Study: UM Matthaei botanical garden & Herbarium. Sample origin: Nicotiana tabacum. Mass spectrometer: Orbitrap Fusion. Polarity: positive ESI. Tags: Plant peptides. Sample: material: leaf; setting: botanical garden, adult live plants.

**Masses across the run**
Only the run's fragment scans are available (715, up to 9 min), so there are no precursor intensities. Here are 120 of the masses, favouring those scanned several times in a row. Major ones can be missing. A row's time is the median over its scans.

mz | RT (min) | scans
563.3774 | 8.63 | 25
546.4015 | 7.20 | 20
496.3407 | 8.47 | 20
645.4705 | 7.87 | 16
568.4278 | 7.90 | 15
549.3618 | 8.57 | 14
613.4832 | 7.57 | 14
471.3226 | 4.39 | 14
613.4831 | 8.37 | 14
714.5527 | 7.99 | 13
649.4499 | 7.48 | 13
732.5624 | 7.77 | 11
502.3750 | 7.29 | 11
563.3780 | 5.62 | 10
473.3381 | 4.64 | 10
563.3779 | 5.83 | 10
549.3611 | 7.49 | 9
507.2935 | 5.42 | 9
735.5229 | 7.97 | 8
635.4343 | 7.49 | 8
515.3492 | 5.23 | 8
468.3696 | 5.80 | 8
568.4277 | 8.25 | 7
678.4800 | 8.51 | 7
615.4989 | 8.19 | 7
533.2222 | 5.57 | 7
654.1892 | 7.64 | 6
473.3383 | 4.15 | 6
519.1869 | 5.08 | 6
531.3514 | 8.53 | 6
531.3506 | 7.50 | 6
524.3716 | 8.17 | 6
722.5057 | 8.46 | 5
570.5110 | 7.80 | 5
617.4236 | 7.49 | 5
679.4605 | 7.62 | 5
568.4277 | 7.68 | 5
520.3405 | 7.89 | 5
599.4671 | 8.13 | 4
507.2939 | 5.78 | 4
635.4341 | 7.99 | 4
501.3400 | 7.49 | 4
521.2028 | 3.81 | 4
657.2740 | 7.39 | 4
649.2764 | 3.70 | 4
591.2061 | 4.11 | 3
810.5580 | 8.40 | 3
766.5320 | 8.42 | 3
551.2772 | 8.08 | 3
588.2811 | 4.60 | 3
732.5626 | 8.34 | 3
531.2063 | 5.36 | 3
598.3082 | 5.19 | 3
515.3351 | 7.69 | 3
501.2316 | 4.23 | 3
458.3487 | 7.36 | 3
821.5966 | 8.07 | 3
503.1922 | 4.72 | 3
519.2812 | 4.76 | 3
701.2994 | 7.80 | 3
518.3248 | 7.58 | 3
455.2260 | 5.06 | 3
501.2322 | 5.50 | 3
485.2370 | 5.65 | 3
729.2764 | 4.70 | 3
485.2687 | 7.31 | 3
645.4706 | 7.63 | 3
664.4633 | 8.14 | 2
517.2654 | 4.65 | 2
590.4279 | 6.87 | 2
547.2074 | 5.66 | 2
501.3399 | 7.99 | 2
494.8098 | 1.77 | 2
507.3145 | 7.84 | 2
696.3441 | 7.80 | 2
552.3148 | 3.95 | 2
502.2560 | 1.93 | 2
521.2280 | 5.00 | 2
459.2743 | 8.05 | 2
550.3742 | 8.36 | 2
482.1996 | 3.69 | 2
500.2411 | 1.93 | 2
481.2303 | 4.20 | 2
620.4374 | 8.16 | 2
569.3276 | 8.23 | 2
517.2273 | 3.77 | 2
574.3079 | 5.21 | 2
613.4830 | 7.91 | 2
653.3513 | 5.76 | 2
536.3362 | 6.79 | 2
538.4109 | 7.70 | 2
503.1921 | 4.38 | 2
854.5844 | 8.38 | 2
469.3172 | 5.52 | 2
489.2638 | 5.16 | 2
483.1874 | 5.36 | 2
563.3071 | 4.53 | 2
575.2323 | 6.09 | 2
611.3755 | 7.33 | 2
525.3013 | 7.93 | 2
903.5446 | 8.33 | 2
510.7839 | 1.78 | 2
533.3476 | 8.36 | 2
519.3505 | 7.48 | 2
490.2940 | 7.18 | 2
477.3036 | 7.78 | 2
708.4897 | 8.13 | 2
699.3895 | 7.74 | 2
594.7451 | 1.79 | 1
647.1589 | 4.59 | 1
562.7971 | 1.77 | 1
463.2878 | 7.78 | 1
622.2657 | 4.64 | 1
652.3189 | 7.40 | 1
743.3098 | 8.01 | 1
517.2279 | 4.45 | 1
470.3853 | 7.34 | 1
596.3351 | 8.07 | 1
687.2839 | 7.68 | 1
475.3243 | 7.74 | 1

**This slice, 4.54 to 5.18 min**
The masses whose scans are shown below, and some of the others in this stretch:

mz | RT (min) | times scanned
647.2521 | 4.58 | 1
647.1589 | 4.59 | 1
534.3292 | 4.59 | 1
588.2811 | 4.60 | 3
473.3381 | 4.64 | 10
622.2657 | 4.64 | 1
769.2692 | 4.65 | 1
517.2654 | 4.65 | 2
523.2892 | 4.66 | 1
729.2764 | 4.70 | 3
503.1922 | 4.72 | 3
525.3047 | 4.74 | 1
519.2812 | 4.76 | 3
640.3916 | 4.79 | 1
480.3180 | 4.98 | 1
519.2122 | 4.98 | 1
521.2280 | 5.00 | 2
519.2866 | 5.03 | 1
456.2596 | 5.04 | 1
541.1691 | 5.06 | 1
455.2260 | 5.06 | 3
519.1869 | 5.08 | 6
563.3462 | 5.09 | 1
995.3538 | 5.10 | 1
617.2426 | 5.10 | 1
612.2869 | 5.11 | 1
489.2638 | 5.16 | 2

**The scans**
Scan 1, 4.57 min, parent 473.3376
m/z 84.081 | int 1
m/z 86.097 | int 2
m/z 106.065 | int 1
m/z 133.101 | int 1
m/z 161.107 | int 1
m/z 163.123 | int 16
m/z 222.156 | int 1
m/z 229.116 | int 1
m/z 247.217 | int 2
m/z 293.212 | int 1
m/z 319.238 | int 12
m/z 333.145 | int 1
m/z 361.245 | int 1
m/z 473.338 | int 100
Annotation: Tentative composition C28H45N2O4+. This scan alone may not settle the call.
Peak formulas, by exact mass: 84.081: C5H10N+; 86.097: C5H12N+; 106.065: C7H8N+; 133.101: C10H13+; 161.107: C10H13N2+; 163.123: C10H15N2+; 247.217: C16H27N2+; 293.212: C18H29O3+; 319.238: C19H31N2O2+; 473.338: precursor

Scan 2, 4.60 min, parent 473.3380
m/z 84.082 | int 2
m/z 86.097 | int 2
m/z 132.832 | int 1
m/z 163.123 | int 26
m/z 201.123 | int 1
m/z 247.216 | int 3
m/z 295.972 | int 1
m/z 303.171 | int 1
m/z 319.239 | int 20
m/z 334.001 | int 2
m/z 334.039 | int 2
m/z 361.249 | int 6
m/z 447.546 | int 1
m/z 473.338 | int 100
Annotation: Ranked ion formulas (unconfirmed): C28H45N2O4+, score 0.64. Assuming C28H45N2O4+: fragment formulas: 361.249 C21H33N2O3+, 319.239 C19H31N2O2+, 163.123 C10H15N2+, 86.097 C5H12N+, 84.082 C5H10N+.

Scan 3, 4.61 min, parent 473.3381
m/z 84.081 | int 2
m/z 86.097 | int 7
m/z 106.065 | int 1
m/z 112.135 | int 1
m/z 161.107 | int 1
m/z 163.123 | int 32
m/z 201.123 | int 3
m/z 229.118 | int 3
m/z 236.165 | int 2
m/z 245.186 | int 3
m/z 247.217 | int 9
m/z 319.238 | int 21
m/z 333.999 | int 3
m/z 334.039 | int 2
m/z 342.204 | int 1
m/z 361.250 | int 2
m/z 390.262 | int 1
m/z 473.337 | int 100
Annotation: Low-mass fragments fit 163.123 C10H15N2+, 86.097 C5H12N+, 84.081 C5H10N+. Possible markers: 86.097 (leucine or isoleucine immonium). Ranked ion formulas (unconfirmed): C28H45N2O4+, score 0.41.

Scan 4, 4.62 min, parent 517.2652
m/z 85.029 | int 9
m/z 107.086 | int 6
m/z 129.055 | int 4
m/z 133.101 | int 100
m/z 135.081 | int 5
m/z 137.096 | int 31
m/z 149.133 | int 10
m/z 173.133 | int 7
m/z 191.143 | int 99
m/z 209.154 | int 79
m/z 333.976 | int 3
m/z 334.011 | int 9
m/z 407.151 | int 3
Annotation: Tentatively Gusanlungionoside A, CC1=CC(=O)CC(C)(C)C1C=CC(C)OC1OC(CO)C(O)C(O)C1OC1OC(C)C(O)C(O)C1O or a related isomer (C25H40O11, [M+H]+).
Structure candidates for C25H40O11 [M+H]+, most likely first: Gusanlungionoside A, CC1=CC(=O)CC(C)(C)C1C=CC(C)OC1OC(CO)C(O)C(O)C1OC1OC(C)C(O)C(O)C1O, p=0.06; Eriojaposide B, CC1=CC(=O)CC(C)(C)C1C=CC(C)OC1OC(COC2OC(C)C(O)C(O)C2O)C(O)C(O)C1O, p=0.04; not listed, p=0.90
Peak formulas, by exact mass: 85.029: C4H5O2+; 107.086: C8H11+; 133.101: C10H13+; 135.081: C9H11O+; 137.096: C9H13O+; 149.133: C11H17+; 173.133: C13H17+; 191.143: C13H19O+; 209.154: C13H21O2+

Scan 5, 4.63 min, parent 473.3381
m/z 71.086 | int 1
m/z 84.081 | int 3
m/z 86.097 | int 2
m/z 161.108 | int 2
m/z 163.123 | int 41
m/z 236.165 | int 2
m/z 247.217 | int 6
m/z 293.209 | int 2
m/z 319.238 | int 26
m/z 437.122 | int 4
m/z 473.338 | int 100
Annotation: Ranked ion formulas (unconfirmed): C28H45N2O4+, score 0.60. The first would be C28H44N2O4 as [M+H]+. Assuming C28H45N2O4+: assigned product ions: 319.238 C19H31N2O2+, 247.217 C16H27N2+, 236.165 C14H22NO2+, 163.123 C10H15N2+, 161.108 C10H13N2+, 86.097 C5H12N+, 84.081 C5H10N+.

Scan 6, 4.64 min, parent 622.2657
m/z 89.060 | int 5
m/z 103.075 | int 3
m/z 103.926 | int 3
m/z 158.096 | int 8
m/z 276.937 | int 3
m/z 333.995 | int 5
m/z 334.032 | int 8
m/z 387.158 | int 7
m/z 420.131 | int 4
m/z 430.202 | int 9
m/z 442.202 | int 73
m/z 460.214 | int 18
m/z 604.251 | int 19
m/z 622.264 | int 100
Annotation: Neutral losses: C6H10O5 to 460.214. Low-mass fragments fit 158.096 C11H12N+, 89.060 C4H9O2+.

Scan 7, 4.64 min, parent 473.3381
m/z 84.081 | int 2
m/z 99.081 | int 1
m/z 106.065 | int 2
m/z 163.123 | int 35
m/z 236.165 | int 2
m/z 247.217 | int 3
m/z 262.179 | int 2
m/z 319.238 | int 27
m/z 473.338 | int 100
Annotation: Ranked ion formulas (unconfirmed): C28H45N2O4+, score 0.61. The first would be C28H44N2O4 as [M+H]+. Assuming C28H45N2O4+: assigned ions: 319.238 C19H31N2O2+, 247.217 C16H27N2+, 236.165 C14H22NO2+, 163.123 C10H15N2+, 106.065 C7H8N+, 84.081 C5H10N+.

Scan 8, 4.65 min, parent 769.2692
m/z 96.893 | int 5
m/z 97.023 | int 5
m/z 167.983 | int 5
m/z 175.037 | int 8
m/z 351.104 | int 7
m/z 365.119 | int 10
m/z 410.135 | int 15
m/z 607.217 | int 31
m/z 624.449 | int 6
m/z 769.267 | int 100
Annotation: Ion C37H46NaO16+, likely [M+Na]+ of C37H46O16; structure open.
Structure candidates for C37H46O16 [M+Na]+, most likely first: COc1cc(C2OCC3C(c4cc(OC)c(OC(CO)C(O)c5ccc(OC6OC(CO)C(O)C(O)C6O)c(OC)c5)c(OC)c4)OCC23)ccc1O (in silico), p=0.14; COc1cc(C2OC(c3cc(OC)c(OC(CO)C(O)c4ccc(OC5OC(CO)C(O)C(O)C5O)c(OC)c4)c(OC)c3)C3COCC23)ccc1O, p=0.04; not listed, p=0.82
Peak formulas, by exact mass: 175.037: C8H8NaO3+; 351.104: C24H15O3+; 365.119: C25H17O3+; 410.135: C21H23NaO7+•; 607.217: C31H36NaO11+; 769.267: precursor

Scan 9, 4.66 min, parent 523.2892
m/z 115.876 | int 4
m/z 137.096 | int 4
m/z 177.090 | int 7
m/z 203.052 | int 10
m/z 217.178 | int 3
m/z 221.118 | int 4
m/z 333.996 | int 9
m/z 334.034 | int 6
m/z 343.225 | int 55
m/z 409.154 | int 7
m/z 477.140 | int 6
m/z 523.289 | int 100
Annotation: Ion C26H44NaO9+, likely [M+Na]+ of C26H44O9; structure open. This scan alone may not settle the call.
Peak formulas, by exact mass: 137.096: C9H13O+; 177.090: C9H14NaO2+; 221.118: C13H17O3+; 343.225: C20H32NaO3+; 523.289: precursor

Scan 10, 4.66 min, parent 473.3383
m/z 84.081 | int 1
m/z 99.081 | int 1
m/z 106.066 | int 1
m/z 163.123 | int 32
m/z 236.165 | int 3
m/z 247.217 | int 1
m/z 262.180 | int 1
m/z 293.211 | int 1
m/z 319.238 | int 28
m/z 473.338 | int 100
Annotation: Low-mass fragments fit 163.123 C10H15N2+. Ranked ion formulas (unconfirmed): C28H45N2O4+, score 0.47.

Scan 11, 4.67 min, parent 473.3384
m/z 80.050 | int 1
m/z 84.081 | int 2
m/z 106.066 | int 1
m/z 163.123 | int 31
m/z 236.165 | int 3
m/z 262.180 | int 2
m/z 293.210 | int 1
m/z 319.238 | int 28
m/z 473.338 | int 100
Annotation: Low-mass fragments fit 163.123 C10H15N2+, 84.081 C5H10N+. Ranked ion formulas (unconfirmed): C28H45N2O4+, score 0.45.

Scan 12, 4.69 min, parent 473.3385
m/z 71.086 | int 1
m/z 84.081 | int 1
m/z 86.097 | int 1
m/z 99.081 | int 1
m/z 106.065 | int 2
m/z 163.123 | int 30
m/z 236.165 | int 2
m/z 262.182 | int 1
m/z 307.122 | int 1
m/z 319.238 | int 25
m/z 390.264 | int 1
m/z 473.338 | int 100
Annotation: Low-mass fragments fit 163.123 C10H15N2+, 106.065 C7H8N+. Ranked ion formulas (unconfirmed): C28H45N2O4+, score 0.45.

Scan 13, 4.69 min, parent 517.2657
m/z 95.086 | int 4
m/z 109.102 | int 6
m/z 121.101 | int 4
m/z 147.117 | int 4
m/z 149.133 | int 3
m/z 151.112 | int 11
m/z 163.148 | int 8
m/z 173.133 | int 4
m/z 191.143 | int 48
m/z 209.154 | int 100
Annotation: Tentatively Eriojaposide B, CC1=CC(=O)CC(C)(C)C1C=CC(C)OC1OC(COC2OC(C)C(O)C(O)C2O)C(O)C(O)C1O or a related isomer (C25H40O11, [M+H]+). Class: Fatty Acyls.
Peak formulas, by exact mass: 109.102: C8H13+; 151.112: C10H15O+; 163.148: C12H19+; 191.143: C13H19O+; 209.154: C13H21O2+

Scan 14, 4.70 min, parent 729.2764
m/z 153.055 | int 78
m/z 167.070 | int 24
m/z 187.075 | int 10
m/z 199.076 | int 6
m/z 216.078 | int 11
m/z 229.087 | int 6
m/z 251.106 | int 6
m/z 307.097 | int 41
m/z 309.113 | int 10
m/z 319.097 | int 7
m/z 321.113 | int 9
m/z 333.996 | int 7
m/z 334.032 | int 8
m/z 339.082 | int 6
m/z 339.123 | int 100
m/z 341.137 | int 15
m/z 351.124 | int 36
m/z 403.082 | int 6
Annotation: Ion formula C37H45O15+; adduct and structure open.
Peak formulas, by exact mass: 153.055: C8H9O3+; 167.070: C9H11O3+; 187.075: C12H11O2+; 199.076: C13H11O2+; 229.087: C14H13O3+; 307.097: C19H15O4+; 309.113: C19H17O4+; 319.097: C20H15O4+; 321.113: C20H17O4+; 339.123: C20H19O5+; 351.124: C21H19O5+; 403.082: C23H15O7+

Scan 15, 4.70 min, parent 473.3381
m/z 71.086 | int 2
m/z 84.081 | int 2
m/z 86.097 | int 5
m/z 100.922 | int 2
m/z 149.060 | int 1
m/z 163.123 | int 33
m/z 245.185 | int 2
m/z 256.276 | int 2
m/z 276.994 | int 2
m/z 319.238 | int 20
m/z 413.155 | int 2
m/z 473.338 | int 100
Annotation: Ranked ion formulas (unconfirmed): C28H45N2O4+, score 0.59. The first would be C28H44N2O4 as [M+H]+. Assuming C28H45N2O4+: fragment formulas: 319.238 C19H31N2O2+, 163.123 C10H15N2+, 149.060 C9H9O2+, 86.097 C5H12N+, 84.081 C5H10N+, 71.086 C5H11+.

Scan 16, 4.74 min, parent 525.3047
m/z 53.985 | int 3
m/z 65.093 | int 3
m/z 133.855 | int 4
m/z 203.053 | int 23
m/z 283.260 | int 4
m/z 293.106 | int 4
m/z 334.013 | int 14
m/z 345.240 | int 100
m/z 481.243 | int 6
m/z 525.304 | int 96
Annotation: Ion C26H46NaO9+, likely [M+Na]+ of C26H46O9; structure open.
Peak formulas, by exact mass: 203.053: C6H12NaO6+; 345.240: C20H34NaO3+; 481.243: C23H38NaO9+; 525.304: precursor

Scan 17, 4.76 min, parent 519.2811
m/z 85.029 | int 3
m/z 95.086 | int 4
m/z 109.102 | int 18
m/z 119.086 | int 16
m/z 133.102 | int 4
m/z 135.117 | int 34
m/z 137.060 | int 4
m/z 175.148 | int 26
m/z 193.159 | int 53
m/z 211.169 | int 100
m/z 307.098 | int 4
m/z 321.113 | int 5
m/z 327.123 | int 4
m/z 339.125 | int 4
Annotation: Ion C25H43O11+, likely [M+H]+ of C25H42O11; structure open.
Peak formulas, by exact mass: 109.102: C8H13+; 119.086: C9H11+; 135.117: C10H15+; 175.148: C13H19+; 193.159: C13H21O+; 211.169: C13H23O2+

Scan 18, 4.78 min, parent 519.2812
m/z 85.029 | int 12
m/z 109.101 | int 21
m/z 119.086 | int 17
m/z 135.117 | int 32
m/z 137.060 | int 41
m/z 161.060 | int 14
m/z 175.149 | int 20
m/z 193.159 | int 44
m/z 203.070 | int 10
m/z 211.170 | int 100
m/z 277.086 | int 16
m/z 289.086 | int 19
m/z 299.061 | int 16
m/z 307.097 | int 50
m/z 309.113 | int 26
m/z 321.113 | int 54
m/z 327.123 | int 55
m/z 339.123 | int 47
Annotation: Ion C25H43O11+, likely [M+H]+ of C25H42O11; structure open.
Structure candidates for C25H42O11 [M+H]+, most likely first: Gusanlungionoside D, CC1=CC(=O)CC(C)(C)C1CCC(C)OC1OC(CO)C(O)C(O)C1OC1OC(C)C(O)C(O)C1O, p=0.18; Blumenol C O-[rhamnosyl-(1->6)-glucoside], CC1=CC(=O)CC(C)(C)C1CCC(C)OC1OC(COC2OC(C)C(O)C(O)C2O)C(O)C(O)C1O, p=0.13; CC1=CC(=O)CC(C)(C)C1CCC(C)OC1OC(CO)C(OC2OC(C)C(O)C(O)C2O)C(O)C1O (in silico), p=0.06; not listed, p=0.63
Peak formulas, by exact mass: 85.029: C4H5O2+; 109.101: C8H13+; 119.086: C9H11+; 135.117: C10H15+; 137.060: C8H9O2+; 161.060: C10H9O2+; 175.149: C13H19+; 193.159: C13H21O+; 203.070: C12H11O3+; 211.170: C13H23O2+; 277.086: C18H13O3+; 299.061: C9H15O11+

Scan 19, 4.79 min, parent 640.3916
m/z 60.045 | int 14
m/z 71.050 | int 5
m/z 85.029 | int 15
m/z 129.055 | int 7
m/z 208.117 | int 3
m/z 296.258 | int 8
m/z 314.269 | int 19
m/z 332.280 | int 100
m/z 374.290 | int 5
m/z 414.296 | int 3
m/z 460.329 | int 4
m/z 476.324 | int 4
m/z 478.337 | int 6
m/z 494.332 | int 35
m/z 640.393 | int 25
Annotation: Tentative composition C31H54N5O9+. Another ion of the same compound would help confirm this.
Peak formulas, by exact mass: 60.045: C2H6NO+; 71.050: C4H7O+; 85.029: C4H5O2+; 129.055: C6H9O3+; 640.393: precursor

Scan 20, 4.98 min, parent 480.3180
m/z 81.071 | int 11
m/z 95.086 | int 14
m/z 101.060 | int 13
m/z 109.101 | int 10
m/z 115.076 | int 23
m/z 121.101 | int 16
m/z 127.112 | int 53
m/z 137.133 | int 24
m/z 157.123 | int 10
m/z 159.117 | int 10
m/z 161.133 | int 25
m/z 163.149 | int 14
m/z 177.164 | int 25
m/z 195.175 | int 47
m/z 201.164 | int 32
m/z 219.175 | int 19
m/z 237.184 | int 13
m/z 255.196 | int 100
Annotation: Tentative composition C23H46NO9+. Another ion of the same compound would help confirm this.
Peak formulas, by exact mass: 81.071: C6H9+; 95.086: C7H11+; 101.060: C5H9O2+; 109.101: C8H13+; 115.076: C6H11O2+; 121.101: C9H13+; 127.112: C8H15O+; 137.133: C10H17+; 157.123: C9H17O2+; 159.117: C12H15+; 161.133: C12H17+; 163.149: C12H19+; 195.175: C13H23O+; 201.164: C15H21+; 219.175: C15H23O+; 255.196: C15H27O3+

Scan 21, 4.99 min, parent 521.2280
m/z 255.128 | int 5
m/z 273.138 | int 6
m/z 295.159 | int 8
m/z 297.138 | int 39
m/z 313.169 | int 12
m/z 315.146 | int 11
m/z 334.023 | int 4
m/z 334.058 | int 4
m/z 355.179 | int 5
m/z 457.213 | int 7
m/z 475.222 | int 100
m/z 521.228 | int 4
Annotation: Ranked ion formulas (unconfirmed): C21H37N4O9S+, score 0.09.

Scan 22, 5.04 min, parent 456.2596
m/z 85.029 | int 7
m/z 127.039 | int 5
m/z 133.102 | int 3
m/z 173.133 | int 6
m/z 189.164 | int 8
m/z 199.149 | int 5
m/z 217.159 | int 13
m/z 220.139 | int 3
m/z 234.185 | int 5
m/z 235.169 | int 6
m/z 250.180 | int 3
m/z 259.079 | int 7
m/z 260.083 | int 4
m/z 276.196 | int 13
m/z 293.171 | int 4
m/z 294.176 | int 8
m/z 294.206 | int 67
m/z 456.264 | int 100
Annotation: Neutral losses: C6H12O6 to 276.196. Low-mass fragments fit 173.133 C13H17+, 133.102 C10H13+, 85.029 C4H5O2+.

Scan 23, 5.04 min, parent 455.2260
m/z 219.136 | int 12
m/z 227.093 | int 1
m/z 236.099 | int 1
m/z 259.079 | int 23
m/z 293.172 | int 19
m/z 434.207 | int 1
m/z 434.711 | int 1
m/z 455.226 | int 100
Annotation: Tentative composition C21H36NaO9+.
Peak formulas, by exact mass: 219.136: C12H20NaO2+; 227.093: C11H15O5+; 259.079: C9H16NaO7+; 293.172: C15H26NaO4+; 455.226: precursor

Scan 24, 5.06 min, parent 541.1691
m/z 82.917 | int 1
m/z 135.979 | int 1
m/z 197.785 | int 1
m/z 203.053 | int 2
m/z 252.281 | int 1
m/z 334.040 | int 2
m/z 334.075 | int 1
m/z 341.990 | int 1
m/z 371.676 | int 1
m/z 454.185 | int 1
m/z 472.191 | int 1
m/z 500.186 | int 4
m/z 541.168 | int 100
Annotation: Tentative composition C26H30NaO11+. This scan alone may not settle the call.

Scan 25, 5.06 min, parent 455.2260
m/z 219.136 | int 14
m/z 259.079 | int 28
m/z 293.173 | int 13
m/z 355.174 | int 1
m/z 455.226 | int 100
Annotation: Tentative composition C21H36NaO9+.
Peak formulas, by exact mass: 219.136: C12H20NaO2+; 259.079: C9H16NaO7+; 293.173: C15H26NaO4+; 455.226: precursor

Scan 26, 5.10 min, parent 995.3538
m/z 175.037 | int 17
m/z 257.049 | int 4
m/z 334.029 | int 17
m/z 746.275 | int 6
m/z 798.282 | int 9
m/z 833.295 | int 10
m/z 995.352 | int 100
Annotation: Ion C48H60NaO21+, likely [M+Na]+ of C48H60O21; structure open. This scan alone may not settle the call.
Structure candidates for C48H60O21 [M+Na]+, most likely first: COc1cc(C(O)C(CO)Oc2c(OC)cc(C3OCC4C(c5cc(OC)c(OC(CO)C(O)c6ccc(OC7OC(CO)C(O)C(O)C7O)c(OC)c6)c(OC)c5)OCC34)cc2OC)ccc1O (in silico), p=0.06; COc1cc(C(O)C(CO)Oc2c(OC)cc(C3CC4OC(c5cc(OC)c(OC(CO)C(O)c6ccc(OC7OC(CO)C(O)C(O)C7O)c(OC)c6)c(OC)c5)CC4O3)cc2OC)ccc1O (in silico), p=0.05; not listed, p=0.89
Peak formulas, by exact mass: 175.037: C8H8NaO3+; 995.352: precursor

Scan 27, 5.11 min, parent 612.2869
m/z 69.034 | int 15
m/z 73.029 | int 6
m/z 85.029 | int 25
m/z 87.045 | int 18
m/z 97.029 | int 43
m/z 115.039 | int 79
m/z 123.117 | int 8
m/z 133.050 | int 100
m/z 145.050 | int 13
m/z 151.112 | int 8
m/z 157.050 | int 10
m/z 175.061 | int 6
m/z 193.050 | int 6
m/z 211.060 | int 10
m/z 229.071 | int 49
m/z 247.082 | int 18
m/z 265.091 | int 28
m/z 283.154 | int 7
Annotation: Ion C26H46NO15+, likely [M+NH4]+ of C26H42O15; structure open.
Peak formulas, by exact mass: 69.034: C4H5O+; 73.029: C3H5O2+; 85.029: C4H5O2+; 87.045: C4H7O2+; 97.029: C5H5O2+; 115.039: C5H7O3+; 123.117: C9H15+; 133.050: C5H9O4+; 145.050: C6H9O4+; 151.112: C10H15O+; 157.050: C7H9O4+; 175.061: C7H11O5+; 193.050: C10H9O4+; 211.060: C10H11O5+; 229.071: C10H13O6+; 247.082: C10H15O7+; 283.154: C15H23O5+

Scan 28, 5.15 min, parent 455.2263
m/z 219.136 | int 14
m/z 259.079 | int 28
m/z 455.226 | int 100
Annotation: Ion C21H36NaO9+, likely [M+Na]+ of C21H36O9; structure open. This scan alone may not settle the call.
Peak formulas, by exact mass: 219.136: C12H20NaO2+; 259.079: C9H16NaO7+; 455.226: precursor

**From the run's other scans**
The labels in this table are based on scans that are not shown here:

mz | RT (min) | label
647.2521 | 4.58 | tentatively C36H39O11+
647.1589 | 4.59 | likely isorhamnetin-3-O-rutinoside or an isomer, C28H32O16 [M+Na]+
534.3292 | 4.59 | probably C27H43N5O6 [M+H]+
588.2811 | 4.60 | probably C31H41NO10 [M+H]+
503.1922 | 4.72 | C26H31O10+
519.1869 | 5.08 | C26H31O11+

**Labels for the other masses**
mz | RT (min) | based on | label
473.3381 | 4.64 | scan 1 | tentatively C28H45N2O4+
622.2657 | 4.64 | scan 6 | unassigned
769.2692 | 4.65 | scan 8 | probably C37H46O16 [M+Na]+
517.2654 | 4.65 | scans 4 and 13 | tentatively Gusanlungionoside A or an isomer, C25H40O11 [M+H]+
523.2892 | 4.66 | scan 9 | probably C26H44O9 [M+Na]+
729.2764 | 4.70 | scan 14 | C37H45O15+
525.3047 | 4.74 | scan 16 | probably C26H46O9 [M+Na]+
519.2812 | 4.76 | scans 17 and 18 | probably C25H42O11 [M+H]+
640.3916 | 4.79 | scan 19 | tentatively C31H54N5O9+
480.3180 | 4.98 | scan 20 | tentatively C23H46NO9+
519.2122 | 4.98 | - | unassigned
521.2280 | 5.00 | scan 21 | unassigned
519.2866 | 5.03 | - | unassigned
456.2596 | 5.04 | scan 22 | unassigned
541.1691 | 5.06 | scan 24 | tentatively C26H30NaO11+
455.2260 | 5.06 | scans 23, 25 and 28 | probably C21H36O9 [M+Na]+
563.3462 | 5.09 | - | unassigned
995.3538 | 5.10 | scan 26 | probably C48H60O21 [M+Na]+
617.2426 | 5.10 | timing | probably [M+Na]+ of the molecule that gives 612.2869 (C26H42O15)
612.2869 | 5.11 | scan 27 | probably C26H42O15 [M+NH4]+
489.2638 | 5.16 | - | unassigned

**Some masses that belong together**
- At 5.11 min, 2 masses probably come from one molecule, C26H42O15: 612.2869 [M+NH4]+ and 617.2426 [M+Na]+.